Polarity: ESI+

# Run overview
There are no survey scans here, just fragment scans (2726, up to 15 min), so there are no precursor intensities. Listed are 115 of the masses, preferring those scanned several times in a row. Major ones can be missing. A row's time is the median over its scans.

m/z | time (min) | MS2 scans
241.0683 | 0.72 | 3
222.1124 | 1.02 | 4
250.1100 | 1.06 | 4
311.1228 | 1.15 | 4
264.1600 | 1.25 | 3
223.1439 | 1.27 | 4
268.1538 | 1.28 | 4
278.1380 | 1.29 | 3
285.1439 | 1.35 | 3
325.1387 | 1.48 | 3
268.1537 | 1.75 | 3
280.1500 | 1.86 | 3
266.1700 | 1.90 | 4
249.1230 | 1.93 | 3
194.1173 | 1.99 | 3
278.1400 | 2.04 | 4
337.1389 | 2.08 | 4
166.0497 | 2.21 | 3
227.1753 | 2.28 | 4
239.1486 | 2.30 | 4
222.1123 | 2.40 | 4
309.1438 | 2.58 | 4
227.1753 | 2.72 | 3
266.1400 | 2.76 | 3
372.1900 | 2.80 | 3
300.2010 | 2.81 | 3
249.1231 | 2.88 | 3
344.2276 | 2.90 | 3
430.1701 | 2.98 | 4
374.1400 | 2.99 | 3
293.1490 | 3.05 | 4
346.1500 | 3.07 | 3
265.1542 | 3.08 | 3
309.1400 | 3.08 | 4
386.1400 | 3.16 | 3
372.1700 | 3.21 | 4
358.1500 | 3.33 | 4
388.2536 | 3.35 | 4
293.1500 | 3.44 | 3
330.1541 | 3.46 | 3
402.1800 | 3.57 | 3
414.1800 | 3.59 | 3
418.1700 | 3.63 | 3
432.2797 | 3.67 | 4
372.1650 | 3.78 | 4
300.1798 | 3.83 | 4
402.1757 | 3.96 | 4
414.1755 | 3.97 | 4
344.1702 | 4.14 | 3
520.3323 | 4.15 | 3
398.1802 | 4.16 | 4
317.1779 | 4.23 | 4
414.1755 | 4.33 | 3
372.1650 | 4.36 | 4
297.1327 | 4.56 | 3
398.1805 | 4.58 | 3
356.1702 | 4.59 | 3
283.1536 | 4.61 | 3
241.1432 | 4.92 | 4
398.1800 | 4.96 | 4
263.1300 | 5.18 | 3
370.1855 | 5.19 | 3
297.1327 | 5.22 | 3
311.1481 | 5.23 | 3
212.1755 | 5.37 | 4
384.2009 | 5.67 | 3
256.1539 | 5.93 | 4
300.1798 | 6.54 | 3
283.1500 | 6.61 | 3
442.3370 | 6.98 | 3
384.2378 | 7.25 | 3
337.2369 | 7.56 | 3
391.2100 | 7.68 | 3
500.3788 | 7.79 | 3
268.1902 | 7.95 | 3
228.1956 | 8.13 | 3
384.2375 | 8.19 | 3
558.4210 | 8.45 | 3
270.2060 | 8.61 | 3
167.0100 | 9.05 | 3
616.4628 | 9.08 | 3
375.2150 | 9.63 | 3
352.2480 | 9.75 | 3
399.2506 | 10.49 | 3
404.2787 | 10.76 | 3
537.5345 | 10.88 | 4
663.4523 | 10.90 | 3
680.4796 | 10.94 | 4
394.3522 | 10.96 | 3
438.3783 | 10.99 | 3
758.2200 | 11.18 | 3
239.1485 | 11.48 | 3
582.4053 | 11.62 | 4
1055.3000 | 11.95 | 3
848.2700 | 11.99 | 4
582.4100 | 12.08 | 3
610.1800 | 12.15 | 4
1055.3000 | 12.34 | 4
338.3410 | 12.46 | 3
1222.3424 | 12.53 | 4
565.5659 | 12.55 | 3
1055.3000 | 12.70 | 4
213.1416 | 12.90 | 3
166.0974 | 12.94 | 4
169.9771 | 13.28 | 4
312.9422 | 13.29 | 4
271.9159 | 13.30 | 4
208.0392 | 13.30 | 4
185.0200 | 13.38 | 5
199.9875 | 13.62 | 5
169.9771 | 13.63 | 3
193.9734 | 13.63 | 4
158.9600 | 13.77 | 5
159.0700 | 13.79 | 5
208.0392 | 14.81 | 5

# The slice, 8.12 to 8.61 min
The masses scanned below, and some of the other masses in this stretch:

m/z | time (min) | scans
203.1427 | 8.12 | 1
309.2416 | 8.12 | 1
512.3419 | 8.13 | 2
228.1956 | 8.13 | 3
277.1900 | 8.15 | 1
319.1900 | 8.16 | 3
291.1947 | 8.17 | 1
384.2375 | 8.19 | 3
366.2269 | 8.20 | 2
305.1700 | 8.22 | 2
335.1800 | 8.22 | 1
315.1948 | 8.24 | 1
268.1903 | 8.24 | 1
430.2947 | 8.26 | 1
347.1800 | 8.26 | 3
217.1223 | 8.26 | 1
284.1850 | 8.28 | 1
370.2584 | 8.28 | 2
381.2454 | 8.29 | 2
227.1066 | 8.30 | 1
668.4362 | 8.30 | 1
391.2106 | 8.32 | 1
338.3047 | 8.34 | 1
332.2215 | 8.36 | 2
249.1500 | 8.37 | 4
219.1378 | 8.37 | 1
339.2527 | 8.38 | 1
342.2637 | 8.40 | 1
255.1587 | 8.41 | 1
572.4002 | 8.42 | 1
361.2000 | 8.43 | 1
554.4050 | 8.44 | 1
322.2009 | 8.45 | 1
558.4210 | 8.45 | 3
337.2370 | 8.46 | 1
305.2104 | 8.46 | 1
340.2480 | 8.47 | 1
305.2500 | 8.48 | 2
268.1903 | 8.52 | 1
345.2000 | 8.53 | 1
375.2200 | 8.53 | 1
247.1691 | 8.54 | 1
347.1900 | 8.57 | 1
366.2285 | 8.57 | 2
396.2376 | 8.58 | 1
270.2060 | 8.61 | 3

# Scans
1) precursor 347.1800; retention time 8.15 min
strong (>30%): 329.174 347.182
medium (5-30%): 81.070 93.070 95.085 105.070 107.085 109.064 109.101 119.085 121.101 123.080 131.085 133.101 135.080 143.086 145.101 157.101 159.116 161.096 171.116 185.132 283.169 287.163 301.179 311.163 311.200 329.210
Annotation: Fragments with one fitting formula: 119.085 C9H11+, 109.101 C8H13+, 107.085 C8H11+, 95.085 C7H11+, 93.070 C7H9+. No formula scored well. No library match.

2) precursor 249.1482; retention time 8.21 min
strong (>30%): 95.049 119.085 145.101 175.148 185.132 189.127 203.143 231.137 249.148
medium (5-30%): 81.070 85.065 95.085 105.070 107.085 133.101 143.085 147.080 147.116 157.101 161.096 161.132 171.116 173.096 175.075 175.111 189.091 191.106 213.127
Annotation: Precursor loses H2O to 231.137, CH2O2 to 203.143, CH2O2 + H2O to 185.132, C2H2O3 to 175.148. The ion is C15H21O3+. Confidence 0.98. Class: Prenol lipids. This scan alone may not settle the call.

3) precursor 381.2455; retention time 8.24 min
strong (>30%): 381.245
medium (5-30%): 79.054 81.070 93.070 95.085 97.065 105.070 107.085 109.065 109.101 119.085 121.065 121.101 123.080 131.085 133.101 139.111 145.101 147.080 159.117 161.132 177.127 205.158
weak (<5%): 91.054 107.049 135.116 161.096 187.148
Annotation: Fragments with one fitting formula: 107.085 C8H11+, 105.070 C8H9+, 95.085 C7H11+, 93.070 C7H9+, 81.070 C6H9+. Ranked ion formulas (unconfirmed): C22H37O3S+ 0.51. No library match.

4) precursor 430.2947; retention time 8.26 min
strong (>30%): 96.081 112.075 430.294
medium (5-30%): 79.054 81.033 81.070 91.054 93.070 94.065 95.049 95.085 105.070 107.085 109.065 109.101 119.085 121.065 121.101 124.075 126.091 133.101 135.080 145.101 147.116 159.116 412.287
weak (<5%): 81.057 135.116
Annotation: The ion is C26H40NO4+. Confidence 1.00.

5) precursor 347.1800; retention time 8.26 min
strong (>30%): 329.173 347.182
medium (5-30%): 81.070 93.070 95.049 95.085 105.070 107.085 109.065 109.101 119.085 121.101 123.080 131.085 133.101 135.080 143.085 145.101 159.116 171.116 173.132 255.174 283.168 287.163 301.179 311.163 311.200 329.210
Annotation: Fragments with one fitting formula: 119.085 C9H11+, 109.065 C7H9O+, 107.085 C8H11+, 105.070 C8H9+, 95.085 C7H11+. No formula scored well. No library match.

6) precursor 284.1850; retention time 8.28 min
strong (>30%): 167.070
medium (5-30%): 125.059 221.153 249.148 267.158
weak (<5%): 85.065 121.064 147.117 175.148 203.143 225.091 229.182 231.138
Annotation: Likely formula C15H22O4 ([M+NH4]+, ion C15H26NO4+). Confidence 0.99.

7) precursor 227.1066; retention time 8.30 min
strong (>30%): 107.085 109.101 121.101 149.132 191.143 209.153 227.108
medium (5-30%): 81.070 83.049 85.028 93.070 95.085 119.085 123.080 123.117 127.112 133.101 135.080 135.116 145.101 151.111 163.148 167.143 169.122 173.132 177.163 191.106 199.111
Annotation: Precursor loses CO to 199.111. Best ion formula, uncertain: C15H15O2+.

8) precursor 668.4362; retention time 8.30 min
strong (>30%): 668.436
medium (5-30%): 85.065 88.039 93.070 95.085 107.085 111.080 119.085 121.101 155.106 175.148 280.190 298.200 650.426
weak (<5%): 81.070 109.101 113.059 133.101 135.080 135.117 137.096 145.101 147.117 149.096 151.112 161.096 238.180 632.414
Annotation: The ion is C36H62NO10+. Confidence 0.99.

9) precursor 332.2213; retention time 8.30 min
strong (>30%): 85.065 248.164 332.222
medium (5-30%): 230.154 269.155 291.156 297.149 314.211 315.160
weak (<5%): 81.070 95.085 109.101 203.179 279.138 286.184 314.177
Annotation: The ion is C20H30NO3+. Confidence 1.00.

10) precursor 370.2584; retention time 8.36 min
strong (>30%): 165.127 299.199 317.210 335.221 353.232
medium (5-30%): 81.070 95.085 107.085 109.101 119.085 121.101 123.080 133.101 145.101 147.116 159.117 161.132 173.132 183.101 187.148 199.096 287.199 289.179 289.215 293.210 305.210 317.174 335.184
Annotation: Likely formula C20H32O5 ([M+NH4]+, ion C20H36NO5+). Confidence 0.98.

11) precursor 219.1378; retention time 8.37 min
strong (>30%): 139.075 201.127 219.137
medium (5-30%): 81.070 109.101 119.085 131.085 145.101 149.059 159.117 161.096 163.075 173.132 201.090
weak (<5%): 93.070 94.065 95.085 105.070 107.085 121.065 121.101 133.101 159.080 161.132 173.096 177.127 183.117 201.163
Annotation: The ion is C14H19O2+. Confidence 1.00.

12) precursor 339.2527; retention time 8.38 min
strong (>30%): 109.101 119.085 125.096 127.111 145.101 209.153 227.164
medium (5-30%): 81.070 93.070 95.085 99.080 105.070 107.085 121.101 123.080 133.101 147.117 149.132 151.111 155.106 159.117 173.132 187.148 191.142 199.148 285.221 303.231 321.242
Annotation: The ion is C20H35O4+. Confidence 1.00.

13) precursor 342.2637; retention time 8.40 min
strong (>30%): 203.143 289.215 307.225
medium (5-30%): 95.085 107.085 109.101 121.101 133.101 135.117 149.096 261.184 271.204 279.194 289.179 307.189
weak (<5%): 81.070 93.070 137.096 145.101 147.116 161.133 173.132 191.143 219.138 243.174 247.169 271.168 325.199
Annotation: Likely formula C19H32O4 ([M+NH4]+, ion C19H36NO4+). Confidence 0.99.

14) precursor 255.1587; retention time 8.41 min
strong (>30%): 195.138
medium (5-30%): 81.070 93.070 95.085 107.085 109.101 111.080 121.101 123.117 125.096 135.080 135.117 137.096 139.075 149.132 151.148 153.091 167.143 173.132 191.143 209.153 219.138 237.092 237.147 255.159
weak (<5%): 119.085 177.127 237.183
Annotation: The ion is C14H23O4+. Confidence 0.99.

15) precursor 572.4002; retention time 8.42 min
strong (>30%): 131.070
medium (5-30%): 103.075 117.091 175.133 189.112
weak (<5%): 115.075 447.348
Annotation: Likely formula C27H54O11 ([M+NH4]+, ion C27H58NO11+). Confidence 0.99. Class: Organooxygen compounds.
Structure candidates for C27H54O11 [M+NH4]+, most likely first:
CC(O)COC(C)COC(C)COC(C)COC(C)COC(C)COC(C)COC(C)COC(C)C(=O)O (in silico): 21%
CC(O)COC(C)COC(C)COC(C)C(=O)OC(C)COC(C)COC(C)COC(C)COC(C)CO: 6%
CC(O)COC(C)COC(C)COC(C)COC(C)COC(C)COC(C)COC(C)COCCC(=O)O: 4%
something else: 69%

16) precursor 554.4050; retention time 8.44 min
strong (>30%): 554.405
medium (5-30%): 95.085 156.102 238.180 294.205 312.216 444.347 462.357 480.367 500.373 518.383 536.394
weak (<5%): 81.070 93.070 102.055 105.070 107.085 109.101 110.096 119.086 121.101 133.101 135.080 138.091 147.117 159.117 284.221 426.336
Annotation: Likely formula C31H55NO7 ([M+H]+, ion C31H56NO7+). Confidence 0.89.

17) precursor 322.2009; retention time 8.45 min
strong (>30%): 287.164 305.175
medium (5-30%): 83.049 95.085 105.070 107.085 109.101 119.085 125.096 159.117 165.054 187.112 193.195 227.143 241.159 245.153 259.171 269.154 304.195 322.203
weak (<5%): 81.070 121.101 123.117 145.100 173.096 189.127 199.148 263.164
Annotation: Likely formula C18H24O4 ([M+NH4]+, ion C18H28NO4+). Confidence 0.95.
Structure candidates for C18H24O4 [M+NH4]+, most likely first:
CC1=CC(=O)C(C)(CCC(=O)O)C2C3CC4CC12CC4(C)O3: 14%
CC(C=CC1(O)C(C)=C(C2CC2)C(=O)CC1(C)C)=CC(=O)O: 13%
C=CCC1=C(C)C(O)(C=CC(C)=CC(=O)O)C(C)(C)CC1=O: 6%
CC12CCC34CC3(CC(=O)O)C(=O)CCC4C1(C)CCC2=O: 6%
something else: 61%

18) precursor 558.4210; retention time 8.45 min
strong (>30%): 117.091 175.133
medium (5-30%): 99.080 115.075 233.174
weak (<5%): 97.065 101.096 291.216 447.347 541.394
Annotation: [M+NH4]+ of C27H56O10; best candidate, uncertain: PPG (9), CC(O)COC(C)COC(C)COC(C)COC(C)COC(C)COC(C)COC(C)COC(C)CO. Confidence 0.67. Class: Organooxygen compounds.
Structure candidates for C27H56O10 [M+NH4]+, most likely first:
PPG (9), CC(O)COC(C)COC(C)COC(C)COC(C)COC(C)COC(C)COC(C)COC(C)CO: 67%
something else: 33%

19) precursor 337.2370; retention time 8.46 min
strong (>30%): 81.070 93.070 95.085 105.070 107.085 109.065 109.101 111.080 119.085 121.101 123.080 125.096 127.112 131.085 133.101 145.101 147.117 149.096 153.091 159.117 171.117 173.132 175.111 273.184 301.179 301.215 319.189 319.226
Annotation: The ion is C20H33O4+. Confidence 1.00.

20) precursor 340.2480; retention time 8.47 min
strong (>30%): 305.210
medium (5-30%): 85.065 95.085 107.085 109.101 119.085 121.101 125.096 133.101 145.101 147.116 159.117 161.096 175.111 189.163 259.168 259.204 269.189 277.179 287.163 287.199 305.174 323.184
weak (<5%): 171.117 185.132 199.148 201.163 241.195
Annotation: Likely formula C19H30O4 ([M+NH4]+, ion C19H34NO4+). Confidence 0.99.
Structure candidates for C19H30O4 [M+NH4]+, most likely first:
CC1(CCC(=O)O)C(=O)CCC2C1CCC1(C)C2CCC1(C)O: 18%
CC12COC(=O)CC1CCC1C2CCC2(C)C1CC(O)C2(C)O: 4%
something else: 78%

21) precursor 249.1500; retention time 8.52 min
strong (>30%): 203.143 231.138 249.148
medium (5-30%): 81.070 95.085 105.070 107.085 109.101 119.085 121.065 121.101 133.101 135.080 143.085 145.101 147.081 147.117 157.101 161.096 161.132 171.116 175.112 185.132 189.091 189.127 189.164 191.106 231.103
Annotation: Fragments with one fitting formula: 161.132 C12H17+, 157.101 C12H13+, 119.085 C9H11+, 105.070 C8H9+, 95.085 C7H11+. No formula scored well. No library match.

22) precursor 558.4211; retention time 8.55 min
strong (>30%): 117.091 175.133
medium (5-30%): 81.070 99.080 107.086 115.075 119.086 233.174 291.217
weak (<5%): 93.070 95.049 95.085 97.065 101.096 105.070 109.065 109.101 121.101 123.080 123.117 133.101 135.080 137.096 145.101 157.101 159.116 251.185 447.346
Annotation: [M+NH4]+ of C27H56O10; best candidate, uncertain: PPG (9), CC(O)COC(C)COC(C)COC(C)COC(C)COC(C)COC(C)COC(C)COC(C)CO. Confidence 0.64. Class: Organooxygen compounds.
Structure candidates for C27H56O10 [M+NH4]+, most likely first:
PPG (9), CC(O)COC(C)COC(C)COC(C)COC(C)COC(C)COC(C)COC(C)COC(C)CO: 64%
something else: 36%

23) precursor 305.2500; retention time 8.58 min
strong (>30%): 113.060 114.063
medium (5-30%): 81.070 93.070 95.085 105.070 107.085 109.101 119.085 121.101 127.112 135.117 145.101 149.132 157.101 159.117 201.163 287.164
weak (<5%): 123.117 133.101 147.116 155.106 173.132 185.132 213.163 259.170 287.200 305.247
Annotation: Best ion formula, uncertain: C20H33O2+. Confidence 0.80.

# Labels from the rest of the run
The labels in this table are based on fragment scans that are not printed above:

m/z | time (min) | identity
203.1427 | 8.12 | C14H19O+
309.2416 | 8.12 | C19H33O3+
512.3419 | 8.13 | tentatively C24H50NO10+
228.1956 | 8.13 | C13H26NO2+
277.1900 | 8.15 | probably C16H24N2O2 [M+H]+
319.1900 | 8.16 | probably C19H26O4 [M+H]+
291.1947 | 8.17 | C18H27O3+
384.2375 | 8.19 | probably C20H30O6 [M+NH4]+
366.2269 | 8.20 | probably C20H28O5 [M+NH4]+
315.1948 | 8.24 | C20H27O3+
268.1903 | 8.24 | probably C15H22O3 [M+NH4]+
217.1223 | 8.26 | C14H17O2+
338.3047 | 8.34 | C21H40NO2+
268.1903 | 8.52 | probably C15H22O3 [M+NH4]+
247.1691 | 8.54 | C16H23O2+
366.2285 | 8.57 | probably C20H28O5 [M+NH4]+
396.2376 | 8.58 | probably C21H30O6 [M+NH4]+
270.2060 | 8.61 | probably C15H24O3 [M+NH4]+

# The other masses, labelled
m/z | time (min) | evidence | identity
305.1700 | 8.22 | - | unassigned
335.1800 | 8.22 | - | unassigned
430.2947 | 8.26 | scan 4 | C26H40NO4+
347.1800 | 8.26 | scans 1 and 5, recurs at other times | unassigned (perhaps background, or a peak's tail)
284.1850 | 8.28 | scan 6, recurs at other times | probably C15H22O4 [M+NH4]+ (perhaps background, or a peak's tail)
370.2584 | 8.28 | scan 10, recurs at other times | probably C20H32O5 [M+NH4]+ (perhaps background, or a peak's tail)
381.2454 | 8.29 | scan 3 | unassigned
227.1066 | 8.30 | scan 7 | tentatively C15H15O2+
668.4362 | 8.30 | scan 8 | C36H62NO10+
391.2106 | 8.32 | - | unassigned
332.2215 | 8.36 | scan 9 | C20H30NO3+
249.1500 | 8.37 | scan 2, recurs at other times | probably C15H21O3+ (perhaps background, or a peak's tail)
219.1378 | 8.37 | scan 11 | C14H19O2+
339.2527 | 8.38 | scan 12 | C20H35O4+
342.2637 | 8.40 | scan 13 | probably C19H32O4 [M+NH4]+
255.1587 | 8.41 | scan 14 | C14H23O4+
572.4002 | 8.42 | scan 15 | probably C27H54O11 [M+NH4]+
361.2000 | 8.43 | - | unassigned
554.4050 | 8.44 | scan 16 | probably C31H55NO7 [M+H]+
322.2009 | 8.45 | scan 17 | probably C18H24O4 [M+NH4]+
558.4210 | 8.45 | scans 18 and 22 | tentatively PPG (9), C27H56O10 [M+NH4]+, usually a lab contaminant
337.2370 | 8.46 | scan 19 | C20H33O4+
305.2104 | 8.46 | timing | probably [M+H-H2O]+ of the molecule that gives 340.2480 (C19H30O4)
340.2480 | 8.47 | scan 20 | probably C19H30O4 [M+NH4]+
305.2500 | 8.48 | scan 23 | tentatively C20H33O2+
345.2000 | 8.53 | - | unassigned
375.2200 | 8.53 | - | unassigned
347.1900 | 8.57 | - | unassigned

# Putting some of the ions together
- At 8.47 min, 2 masses probably come from one molecule, C19H30O4: 340.2480 [M+NH4]+ and 305.2104 [M+H-H2O]+.